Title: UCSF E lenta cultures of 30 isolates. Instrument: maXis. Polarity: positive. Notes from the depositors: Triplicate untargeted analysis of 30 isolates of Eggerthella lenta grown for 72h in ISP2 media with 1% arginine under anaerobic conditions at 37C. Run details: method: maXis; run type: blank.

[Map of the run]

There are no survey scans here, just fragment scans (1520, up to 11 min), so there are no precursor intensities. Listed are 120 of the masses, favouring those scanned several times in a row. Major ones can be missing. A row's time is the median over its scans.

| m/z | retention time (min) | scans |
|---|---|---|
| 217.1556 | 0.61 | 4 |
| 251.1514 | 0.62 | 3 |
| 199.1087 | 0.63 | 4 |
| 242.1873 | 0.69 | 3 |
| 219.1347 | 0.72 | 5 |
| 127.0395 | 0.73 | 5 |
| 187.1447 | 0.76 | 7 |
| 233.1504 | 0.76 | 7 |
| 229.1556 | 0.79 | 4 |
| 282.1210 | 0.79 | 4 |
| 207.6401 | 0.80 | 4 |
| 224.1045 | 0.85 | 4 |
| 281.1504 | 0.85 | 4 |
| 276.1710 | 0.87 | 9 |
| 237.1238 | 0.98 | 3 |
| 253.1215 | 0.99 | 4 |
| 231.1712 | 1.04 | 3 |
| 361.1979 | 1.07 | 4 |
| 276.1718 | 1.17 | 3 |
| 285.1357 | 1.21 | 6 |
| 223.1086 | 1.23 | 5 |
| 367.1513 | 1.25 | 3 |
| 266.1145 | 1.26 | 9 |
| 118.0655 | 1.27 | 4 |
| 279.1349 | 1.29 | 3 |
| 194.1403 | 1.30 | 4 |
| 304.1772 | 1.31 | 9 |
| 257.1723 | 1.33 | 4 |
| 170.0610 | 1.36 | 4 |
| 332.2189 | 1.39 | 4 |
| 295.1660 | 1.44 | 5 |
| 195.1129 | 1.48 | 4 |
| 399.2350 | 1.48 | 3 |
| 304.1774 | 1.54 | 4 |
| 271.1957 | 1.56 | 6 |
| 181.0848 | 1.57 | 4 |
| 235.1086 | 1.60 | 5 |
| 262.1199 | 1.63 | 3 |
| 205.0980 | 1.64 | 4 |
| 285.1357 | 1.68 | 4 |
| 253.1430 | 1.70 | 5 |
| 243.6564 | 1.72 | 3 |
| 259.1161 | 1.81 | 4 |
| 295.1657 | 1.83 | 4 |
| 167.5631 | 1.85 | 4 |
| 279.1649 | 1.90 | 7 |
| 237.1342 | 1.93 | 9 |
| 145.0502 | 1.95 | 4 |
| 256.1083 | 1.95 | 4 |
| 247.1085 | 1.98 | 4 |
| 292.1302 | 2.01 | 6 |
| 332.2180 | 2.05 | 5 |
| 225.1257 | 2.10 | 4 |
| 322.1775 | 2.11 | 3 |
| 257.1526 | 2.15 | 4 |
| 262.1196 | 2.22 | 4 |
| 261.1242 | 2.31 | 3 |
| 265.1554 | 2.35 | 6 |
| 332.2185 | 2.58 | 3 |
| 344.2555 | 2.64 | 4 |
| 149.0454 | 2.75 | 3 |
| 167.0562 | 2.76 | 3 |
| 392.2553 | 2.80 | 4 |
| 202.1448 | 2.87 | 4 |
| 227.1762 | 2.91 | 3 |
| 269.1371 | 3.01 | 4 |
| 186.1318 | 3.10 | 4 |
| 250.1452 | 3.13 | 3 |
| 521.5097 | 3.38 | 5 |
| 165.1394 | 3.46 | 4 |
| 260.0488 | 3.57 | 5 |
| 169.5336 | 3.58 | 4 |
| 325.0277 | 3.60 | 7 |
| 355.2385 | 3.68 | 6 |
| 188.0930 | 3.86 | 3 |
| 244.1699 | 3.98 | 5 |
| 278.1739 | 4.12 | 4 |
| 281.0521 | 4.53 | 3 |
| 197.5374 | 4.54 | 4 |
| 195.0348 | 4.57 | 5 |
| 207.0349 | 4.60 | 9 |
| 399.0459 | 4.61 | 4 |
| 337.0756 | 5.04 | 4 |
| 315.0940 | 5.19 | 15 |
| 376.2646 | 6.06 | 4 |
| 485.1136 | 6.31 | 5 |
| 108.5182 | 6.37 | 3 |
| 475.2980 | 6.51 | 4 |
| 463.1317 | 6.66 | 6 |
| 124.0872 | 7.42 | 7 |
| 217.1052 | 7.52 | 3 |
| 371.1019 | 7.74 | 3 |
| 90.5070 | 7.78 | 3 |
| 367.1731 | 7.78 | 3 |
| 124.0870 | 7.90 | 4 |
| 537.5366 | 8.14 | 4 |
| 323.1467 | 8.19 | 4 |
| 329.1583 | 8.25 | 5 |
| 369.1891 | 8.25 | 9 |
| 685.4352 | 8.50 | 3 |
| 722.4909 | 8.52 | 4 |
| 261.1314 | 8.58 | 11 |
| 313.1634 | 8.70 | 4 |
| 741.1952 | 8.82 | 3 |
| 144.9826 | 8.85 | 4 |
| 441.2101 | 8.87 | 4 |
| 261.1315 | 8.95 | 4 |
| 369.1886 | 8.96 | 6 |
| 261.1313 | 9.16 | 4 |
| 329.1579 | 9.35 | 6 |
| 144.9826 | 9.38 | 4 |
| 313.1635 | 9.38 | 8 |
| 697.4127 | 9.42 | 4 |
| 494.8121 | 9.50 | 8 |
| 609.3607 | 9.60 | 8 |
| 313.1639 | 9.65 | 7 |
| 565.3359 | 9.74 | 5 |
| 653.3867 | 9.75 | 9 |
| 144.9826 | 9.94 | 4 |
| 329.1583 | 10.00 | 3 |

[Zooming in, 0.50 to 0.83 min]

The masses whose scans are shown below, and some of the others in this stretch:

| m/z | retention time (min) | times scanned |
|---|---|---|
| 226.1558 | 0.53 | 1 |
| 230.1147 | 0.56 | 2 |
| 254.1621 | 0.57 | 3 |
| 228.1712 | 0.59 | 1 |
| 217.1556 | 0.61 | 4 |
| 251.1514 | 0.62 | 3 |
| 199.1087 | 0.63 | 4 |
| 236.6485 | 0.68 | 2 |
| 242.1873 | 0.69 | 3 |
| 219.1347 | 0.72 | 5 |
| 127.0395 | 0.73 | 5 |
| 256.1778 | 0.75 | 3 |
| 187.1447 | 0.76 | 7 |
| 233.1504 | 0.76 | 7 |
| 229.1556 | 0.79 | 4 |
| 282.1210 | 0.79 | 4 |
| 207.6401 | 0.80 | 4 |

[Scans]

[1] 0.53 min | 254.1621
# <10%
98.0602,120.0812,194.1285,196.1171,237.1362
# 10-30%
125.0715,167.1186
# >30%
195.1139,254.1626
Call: Composition C11H20N5O2+; not identified further. Class: Carboxylic acids and derivatives.
Annotated peaks: m/z 98.0602 C5H8NO+; m/z 120.0812 C8H10N+; m/z 125.0715 C6H9N2O+; m/z 167.1186 C9H15N2O+ (C2H5N3O lost); m/z 194.1285 C10H16N3O+ (CH4N2O lost); m/z 195.1139 C10H15N2O2+ (CH5N3 lost); m/z 237.1362 C11H17N4O2+ (NH3 lost); m/z 254.1626 C11H20N5O2+ precursor

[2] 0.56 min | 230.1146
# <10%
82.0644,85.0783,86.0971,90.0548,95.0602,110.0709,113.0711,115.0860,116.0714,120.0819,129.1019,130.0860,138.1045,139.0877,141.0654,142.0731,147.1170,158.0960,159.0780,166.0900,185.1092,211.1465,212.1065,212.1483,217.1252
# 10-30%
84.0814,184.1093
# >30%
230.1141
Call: Ion formula probably C9H16N3O4+. This spectrum alone may not be enough to confirm it.
Annotated peaks: m/z 82.0644 C5H8N+; m/z 84.0814 C5H10N+; m/z 86.0971 C5H12N+; m/z 90.0548 C3H8NO2+; m/z 95.0602 C5H7N2+; m/z 110.0709 C5H8N3+; m/z 113.0711 C5H9N2O+; m/z 115.0860 C5H11N2O+; m/z 116.0714 C5H10NO2+; m/z 120.0819 C8H10N+; m/z 129.1019 C6H13N2O+; m/z 130.0860 C6H12NO2+; m/z 139.0877 C7H11N2O+ (C2H5NO3 lost); m/z 141.0654 C6H9N2O2+ (C3H7NO2 lost); m/z 159.0780 C6H11N2O3+ (C3H5NO lost); m/z 184.1093 C8H14N3O2+ (CH2O2 lost); m/z 230.1141 C9H16N3O4+ precursor

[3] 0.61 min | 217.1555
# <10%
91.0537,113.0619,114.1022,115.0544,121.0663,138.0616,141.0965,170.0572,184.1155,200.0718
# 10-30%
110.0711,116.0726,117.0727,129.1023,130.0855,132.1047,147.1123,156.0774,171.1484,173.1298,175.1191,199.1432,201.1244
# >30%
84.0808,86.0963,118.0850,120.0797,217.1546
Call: C10H21N2O3+; most likely C10H20N2O3 as [M+H]+. No structure assigned.

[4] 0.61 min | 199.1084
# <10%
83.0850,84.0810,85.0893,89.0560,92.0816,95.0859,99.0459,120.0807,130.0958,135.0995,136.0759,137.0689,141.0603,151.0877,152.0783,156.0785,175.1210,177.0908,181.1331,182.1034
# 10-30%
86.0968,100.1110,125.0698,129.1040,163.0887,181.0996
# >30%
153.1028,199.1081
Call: C9H15N2O3+; most likely C9H14N2O3 as [M+H]+. No structure assigned.

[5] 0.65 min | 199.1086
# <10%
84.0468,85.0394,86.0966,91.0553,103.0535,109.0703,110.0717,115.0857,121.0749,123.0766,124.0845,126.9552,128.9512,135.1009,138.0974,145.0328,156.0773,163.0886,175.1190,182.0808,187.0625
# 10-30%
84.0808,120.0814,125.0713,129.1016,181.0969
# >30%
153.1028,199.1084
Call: Composition C9H15N2O3+; not identified further.
Annotated peaks: m/z 84.0808 C5H10N+; m/z 85.0394 C3H5N2O+; m/z 86.0966 C5H12N+; m/z 91.0553 C7H7+; m/z 120.0814 C8H10N+ (CH5NO3 lost); m/z 123.0766 C3H11N2O3+ (C6H4 lost); m/z 125.0713 C6H9N2O+ (C3H6O2 lost); m/z 153.1028 C8H13N2O+ (CH2O2 lost); m/z 181.0969 C9H13N2O2+ (H2O lost); m/z 182.0808 C9H12NO3+ (NH3 lost); m/z 199.1084 C9H15N2O3+ precursor

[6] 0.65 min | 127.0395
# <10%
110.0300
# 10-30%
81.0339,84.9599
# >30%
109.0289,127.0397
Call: Composition C6H7O3+; not identified further.
Annotated peaks: m/z 81.0339 C5H5O+ (CH2O2 lost); m/z 109.0289 C6H5O2+ (H2O lost); m/z 127.0397 C6H7O3+ precursor

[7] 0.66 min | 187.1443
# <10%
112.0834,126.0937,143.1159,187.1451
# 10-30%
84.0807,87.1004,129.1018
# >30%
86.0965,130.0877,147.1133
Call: C9H19N2O2+; most likely C9H18N2O2 as [M+H]+. No structure assigned.
Annotated peaks: m/z 84.0807 C5H10N+; m/z 86.0965 C5H12N+; m/z 129.1018 C6H13N2O+ (C3H6O lost); m/z 130.0877 C6H12NO2+ (C3H7N lost); m/z 147.1133 C6H15N2O2+ (C3H4 lost); m/z 187.1451 C9H19N2O2+ precursor

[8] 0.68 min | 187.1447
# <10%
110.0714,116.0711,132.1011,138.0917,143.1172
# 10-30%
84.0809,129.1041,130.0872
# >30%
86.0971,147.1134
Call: Composition C9H19N2O2+; not identified further.
Annotated peaks: m/z 84.0809 C5H10N+; m/z 86.0971 C5H12N+; m/z 116.0711 C5H10NO2+ (C4H9N lost); m/z 130.0872 C6H12NO2+ (C3H7N lost); m/z 138.0917 C8H12NO+; m/z 147.1134 C6H15N2O2+ (C3H4 lost)

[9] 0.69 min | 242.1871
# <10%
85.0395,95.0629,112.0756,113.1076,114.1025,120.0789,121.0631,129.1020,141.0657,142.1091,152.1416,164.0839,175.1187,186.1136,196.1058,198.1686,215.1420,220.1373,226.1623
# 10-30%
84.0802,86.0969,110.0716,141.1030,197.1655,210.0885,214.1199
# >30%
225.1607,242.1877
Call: Composition C12H24N3O2+; not identified further. A better scan would help confirm this.
Candidates for C12H25N3O3 [M+H-H2O]+, with the chance of each: H-Lys-Leu-OH, CC(C)CC(NC(=O)C(N)CCCCN)C(=O)O (18%); not listed (82%)
Annotated peaks: m/z 84.0802 C5H10N+; m/z 85.0395 C3H5N2O+; m/z 86.0969 C5H12N+; m/z 110.0716 C5H8N3+; m/z 112.0756 C6H10NO+; m/z 113.1076 C6H13N2+; m/z 114.1025 C5H12N3+; m/z 129.1020 C6H13N2O+; m/z 141.0657 C6H9N2O2+; m/z 141.1030 C7H13N2O+; m/z 197.1655 C11H21N2O+ (CH3NO lost); m/z 225.1607 C12H21N2O2+ (NH3 lost); m/z 242.1877 C12H24N3O2+ precursor

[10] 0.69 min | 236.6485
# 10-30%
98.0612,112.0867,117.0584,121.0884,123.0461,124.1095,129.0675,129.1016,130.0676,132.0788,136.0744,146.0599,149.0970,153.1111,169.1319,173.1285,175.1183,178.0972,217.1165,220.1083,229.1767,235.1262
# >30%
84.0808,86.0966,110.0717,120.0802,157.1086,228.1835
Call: Unassigned.

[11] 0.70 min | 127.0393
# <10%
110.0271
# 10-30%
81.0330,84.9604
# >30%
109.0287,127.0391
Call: Composition C6H7O3+; not identified further.
Annotated peaks: m/z 81.0330 C5H5O+ (CH2O2 lost); m/z 109.0287 C6H5O2+ (H2O lost); m/z 127.0391 C6H7O3+ precursor

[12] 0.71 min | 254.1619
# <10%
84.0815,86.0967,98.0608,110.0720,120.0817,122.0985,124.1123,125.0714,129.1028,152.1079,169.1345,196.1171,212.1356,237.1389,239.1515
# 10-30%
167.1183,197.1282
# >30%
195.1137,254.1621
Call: Tentatively Verpacamide A, NC(N)=NCCCC1NC(=O)C2CCCN2C1=O or a related isomer (C11H19N5O2, [M+H]+).
Annotated peaks: m/z 84.0815 C5H10N+; m/z 86.0967 C5H12N+; m/z 98.0608 C5H8NO+; m/z 110.0720 C5H8N3+; m/z 120.0817 C8H10N+; m/z 124.1123 C8H14N+; m/z 125.0714 C6H9N2O+; m/z 129.1028 C6H13N2O+; m/z 152.1079 C9H14NO+; m/z 167.1183 C9H15N2O+ (C2H5N3O lost); m/z 169.1345 C9H17N2O+ (C2H3N3O lost); m/z 195.1137 C10H15N2O2+ (CH5N3 lost); m/z 197.1282 C10H17N2O2+ (CH3N3 lost); m/z 254.1621 C11H20N5O2+ precursor

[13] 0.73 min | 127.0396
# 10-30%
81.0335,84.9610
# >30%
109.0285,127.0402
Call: Composition C6H7O3+; not identified further.
Annotated peaks: m/z 81.0335 C5H5O+ (CH2O2 lost); m/z 109.0285 C6H5O2+ (H2O lost); m/z 127.0402 C6H7O3+ precursor

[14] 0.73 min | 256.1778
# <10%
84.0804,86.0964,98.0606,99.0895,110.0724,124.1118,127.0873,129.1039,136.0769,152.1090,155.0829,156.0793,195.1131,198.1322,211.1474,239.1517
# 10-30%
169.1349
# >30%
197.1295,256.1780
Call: C11H22N5O2+; most likely C11H21N5O2 as [M+H]+. No structure assigned. Class: Carboxylic acids and derivatives.
Candidates for C11H21N5O2 [M+H]+, with the chance of each: CC(C)C1NC(=O)C(CCCNC(=N)N)NC1=O (in silico) (11%); not listed (89%)
Annotated peaks: m/z 84.0804 C5H10N+; m/z 86.0964 C5H12N+; m/z 98.0606 C5H8NO+; m/z 110.0724 C5H8N3+; m/z 124.1118 C8H14N+; m/z 127.0873 C6H11N2O+; m/z 136.0769 C8H10NO+; m/z 155.0829 C7H11N2O2+; m/z 169.1349 C9H17N2O+ (C2H5N3O lost); m/z 195.1131 C10H15N2O2+ (CH7N3 lost); m/z 197.1295 C10H17N2O2+ (CH5N3 lost); m/z 239.1517 C11H19N4O2+ (NH3 lost); m/z 256.1780 C11H22N5O2+ precursor

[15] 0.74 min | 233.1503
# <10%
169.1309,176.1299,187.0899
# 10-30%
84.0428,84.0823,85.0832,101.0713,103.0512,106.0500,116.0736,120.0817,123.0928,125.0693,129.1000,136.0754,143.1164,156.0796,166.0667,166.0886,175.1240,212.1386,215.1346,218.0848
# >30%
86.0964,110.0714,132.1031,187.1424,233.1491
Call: C10H21N2O4+; most likely C10H20N2O4 as [M+H]+. No structure assigned. A better scan would help confirm this.
Annotated peaks: m/z 86.0964 C5H12N+; m/z 101.0713 C4H9N2O+; m/z 103.0512 C3H7N2O2+; m/z 106.0500 C3H8NO3+; m/z 120.0817 C8H10N+; m/z 123.0928 C7H11N2+; m/z 132.1031 C6H14NO2+; m/z 136.0754 C8H10NO+; m/z 176.1299 C8H18NO3+ (C2H3NO lost); m/z 233.1491 C10H21N2O4+ precursor

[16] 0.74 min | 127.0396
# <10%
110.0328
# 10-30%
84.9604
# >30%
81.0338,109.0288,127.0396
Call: Composition C6H7O3+; not identified further.
Annotated peaks: m/z 81.0338 C5H5O+ (CH2O2 lost); m/z 109.0288 C6H5O2+ (H2O lost); m/z 127.0396 C6H7O3+ precursor

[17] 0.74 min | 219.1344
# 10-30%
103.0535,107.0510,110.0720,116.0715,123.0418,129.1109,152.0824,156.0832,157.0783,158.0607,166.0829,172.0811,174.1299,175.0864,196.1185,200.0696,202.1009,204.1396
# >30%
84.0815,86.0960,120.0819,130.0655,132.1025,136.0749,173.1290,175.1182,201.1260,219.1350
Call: C9H19N2O4+; most likely C9H18N2O4 as [M+H]+. No structure assigned. Class: Carboxylic acids and derivatives.
Candidates for C9H18N2O4 [M+H]+, with the chance of each: Serylleucine, CC(C)CC(NC(=O)C(N)CO)C(=O)O (9%); Ser-Ile, CCC(C)C(NC(=O)C(N)CO)C(=O)O (3%); not listed (88%)
Annotated peaks: m/z 84.0815 C5H10N+; m/z 86.0960 C5H12N+; m/z 116.0715 C5H10NO2+; m/z 120.0819 C8H10N+; m/z 130.0655 C9H8N+; m/z 132.1025 C6H14NO2+ (C3H5NO2 lost); m/z 173.1290 C8H17N2O2+ (CH2O2 lost); m/z 219.1350 C9H19N2O4+ precursor

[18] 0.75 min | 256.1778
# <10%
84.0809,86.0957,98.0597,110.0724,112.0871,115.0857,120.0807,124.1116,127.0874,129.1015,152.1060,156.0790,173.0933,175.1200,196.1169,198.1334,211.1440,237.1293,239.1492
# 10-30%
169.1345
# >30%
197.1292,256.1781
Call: C11H22N5O2+; most likely C11H21N5O2 as [M+H]+. No structure assigned. Class: Carboxylic acids and derivatives.
Candidates for C11H21N5O2 [M+H]+, with the chance of each: CC(C)C1NC(=O)C(CCCNC(=N)N)NC1=O (in silico) (18%); not listed (82%)
Annotated peaks: m/z 84.0809 C5H10N+; m/z 86.0957 C5H12N+; m/z 98.0597 C5H8NO+; m/z 110.0724 C5H8N3+; m/z 112.0871 C5H10N3+; m/z 120.0807 C8H10N+; m/z 124.1116 C8H14N+; m/z 127.0874 C6H11N2O+; m/z 152.1060 C7H12N4+•; m/z 169.1345 C9H17N2O+ (C2H5N3O lost); m/z 175.1200 C6H15N4O2+ (C5H7N lost); m/z 197.1292 C10H17N2O2+ (CH5N3 lost); m/z 256.1781 C11H22N5O2+ precursor

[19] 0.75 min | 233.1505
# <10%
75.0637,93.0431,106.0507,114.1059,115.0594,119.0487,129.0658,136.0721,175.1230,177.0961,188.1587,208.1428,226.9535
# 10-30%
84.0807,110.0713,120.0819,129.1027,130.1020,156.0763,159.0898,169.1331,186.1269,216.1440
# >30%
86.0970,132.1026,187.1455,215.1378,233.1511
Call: C10H21N2O4+; most likely C10H20N2O4 as [M+H]+. No structure assigned. Class: Carboxylic acids and derivatives.
Candidates for C10H20N2O4 [M+H]+, with the chance of each: Threonylleucine, CC(C)CC(NC(=O)C(N)C(C)O)C(=O)O (6%); Thr-Ile, CCC(C)C(NC(=O)C(N)C(C)O)C(=O)O (4%); not listed (90%)
Annotated peaks: m/z 84.0807 C5H10N+; m/z 86.0970 C5H12N+; m/z 106.0507 C3H8NO3+; m/z 119.0487 C8H7O+; m/z 120.0819 C8H10N+; m/z 129.0658 C5H9N2O2+; m/z 129.1027 C6H13N2O+; m/z 132.1026 C6H14NO2+; m/z 169.1331 C9H17N2O+ (CH2O2 + H2O lost); m/z 187.1455 C9H19N2O2+ (CH2O2 lost); m/z 233.1511 C10H21N2O4+ precursor

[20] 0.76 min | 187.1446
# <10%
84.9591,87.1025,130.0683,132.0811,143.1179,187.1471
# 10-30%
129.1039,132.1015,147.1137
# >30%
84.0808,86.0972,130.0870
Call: Composition C9H19N2O2+; not identified further.
Annotated peaks: m/z 84.0808 C5H10N+; m/z 86.0972 C5H12N+; m/z 130.0870 C6H12NO2+ (C3H7N lost); m/z 132.1015 C6H14NO2+ (C3H5N lost); m/z 143.1179 C7H15N2O+ (C2H4O lost); m/z 147.1137 C6H15N2O2+ (C3H4 lost)

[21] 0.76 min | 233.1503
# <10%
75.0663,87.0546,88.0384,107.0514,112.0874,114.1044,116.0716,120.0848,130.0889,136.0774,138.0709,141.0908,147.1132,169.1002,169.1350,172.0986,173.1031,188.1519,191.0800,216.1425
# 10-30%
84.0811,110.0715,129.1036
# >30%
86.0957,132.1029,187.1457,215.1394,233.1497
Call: C10H21N2O4+; most likely C10H20N2O4 as [M+H]+. No structure assigned. Class: Carboxylic acids and derivatives.
Candidates for C10H20N2O4 [M+H]+, with the chance of each: Threonylleucine, CC(C)CC(NC(=O)C(N)C(C)O)C(=O)O (6%); Thr-Ile, CCC(C)C(NC(=O)C(N)C(C)O)C(=O)O (4%); not listed (90%)
Annotated peaks: m/z 84.0811 C5H10N+; m/z 86.0957 C5H12N+; m/z 87.0546 C3H7N2O+; m/z 116.0716 C5H10NO2+; m/z 129.1036 C6H13N2O+; m/z 132.1029 C6H14NO2+; m/z 141.0908 C8H13O2+ (C2H8N2O2 lost); m/z 147.1132 C6H15N2O2+ (C4H6O2 lost); m/z 169.1350 C9H17N2O+ (CH2O2 + H2O lost); m/z 187.1457 C9H19N2O2+ (CH2O2 lost); m/z 215.1394 C10H19N2O3+ (H2O lost); m/z 233.1497 C10H21N2O4+ precursor

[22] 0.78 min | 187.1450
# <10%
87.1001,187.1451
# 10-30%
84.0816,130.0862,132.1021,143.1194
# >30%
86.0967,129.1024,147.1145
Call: Composition C9H19N2O2+; not identified further.
Annotated peaks: m/z 84.0816 C5H10N+; m/z 86.0967 C5H12N+; m/z 129.1024 C6H13N2O+ (C3H6O lost); m/z 130.0862 C6H12NO2+ (C3H7N lost); m/z 132.1021 C6H14NO2+ (C3H5N lost); m/z 143.1194 C7H15N2O+ (C2H4O lost); m/z 187.1451 C9H19N2O2+ precursor

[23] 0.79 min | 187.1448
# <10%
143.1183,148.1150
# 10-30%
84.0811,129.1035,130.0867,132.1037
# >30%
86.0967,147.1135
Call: Composition C9H19N2O2+; not identified further.
Annotated peaks: m/z 84.0811 C5H10N+; m/z 86.0967 C5H12N+; m/z 129.1035 C6H13N2O+ (C3H6O lost); m/z 130.0867 C6H12NO2+ (C3H7N lost); m/z 143.1183 C7H15N2O+ (C2H4O lost); m/z 147.1135 C6H15N2O2+ (C3H4 lost)

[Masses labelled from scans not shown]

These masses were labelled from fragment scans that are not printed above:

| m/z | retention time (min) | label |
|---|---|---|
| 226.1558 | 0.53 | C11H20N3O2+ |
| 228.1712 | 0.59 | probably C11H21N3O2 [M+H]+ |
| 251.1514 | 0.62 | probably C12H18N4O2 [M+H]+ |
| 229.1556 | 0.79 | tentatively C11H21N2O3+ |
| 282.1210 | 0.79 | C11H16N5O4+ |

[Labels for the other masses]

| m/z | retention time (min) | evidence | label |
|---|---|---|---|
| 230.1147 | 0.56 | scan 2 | tentatively C9H16N3O4+ |
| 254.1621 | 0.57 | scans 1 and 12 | tentatively Verpacamide A or an isomer, C11H19N5O2 [M+H]+ |
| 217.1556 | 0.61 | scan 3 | probably C10H20N2O3 [M+H]+ |
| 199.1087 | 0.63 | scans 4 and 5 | probably C9H14N2O3 [M+H]+ |
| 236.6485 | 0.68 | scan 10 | unlabelled |
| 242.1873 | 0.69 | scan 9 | probably C12H24N3O2+ |
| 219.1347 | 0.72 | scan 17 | probably C9H18N2O4 [M+H]+ |
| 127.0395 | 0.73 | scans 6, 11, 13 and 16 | C6H7O3+ |
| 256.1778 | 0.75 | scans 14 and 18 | probably C11H21N5O2 [M+H]+ |
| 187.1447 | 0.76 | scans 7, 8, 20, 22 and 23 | probably C9H18N2O2 [M+H]+ |
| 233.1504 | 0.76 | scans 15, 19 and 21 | probably C10H20N2O4 [M+H]+ |
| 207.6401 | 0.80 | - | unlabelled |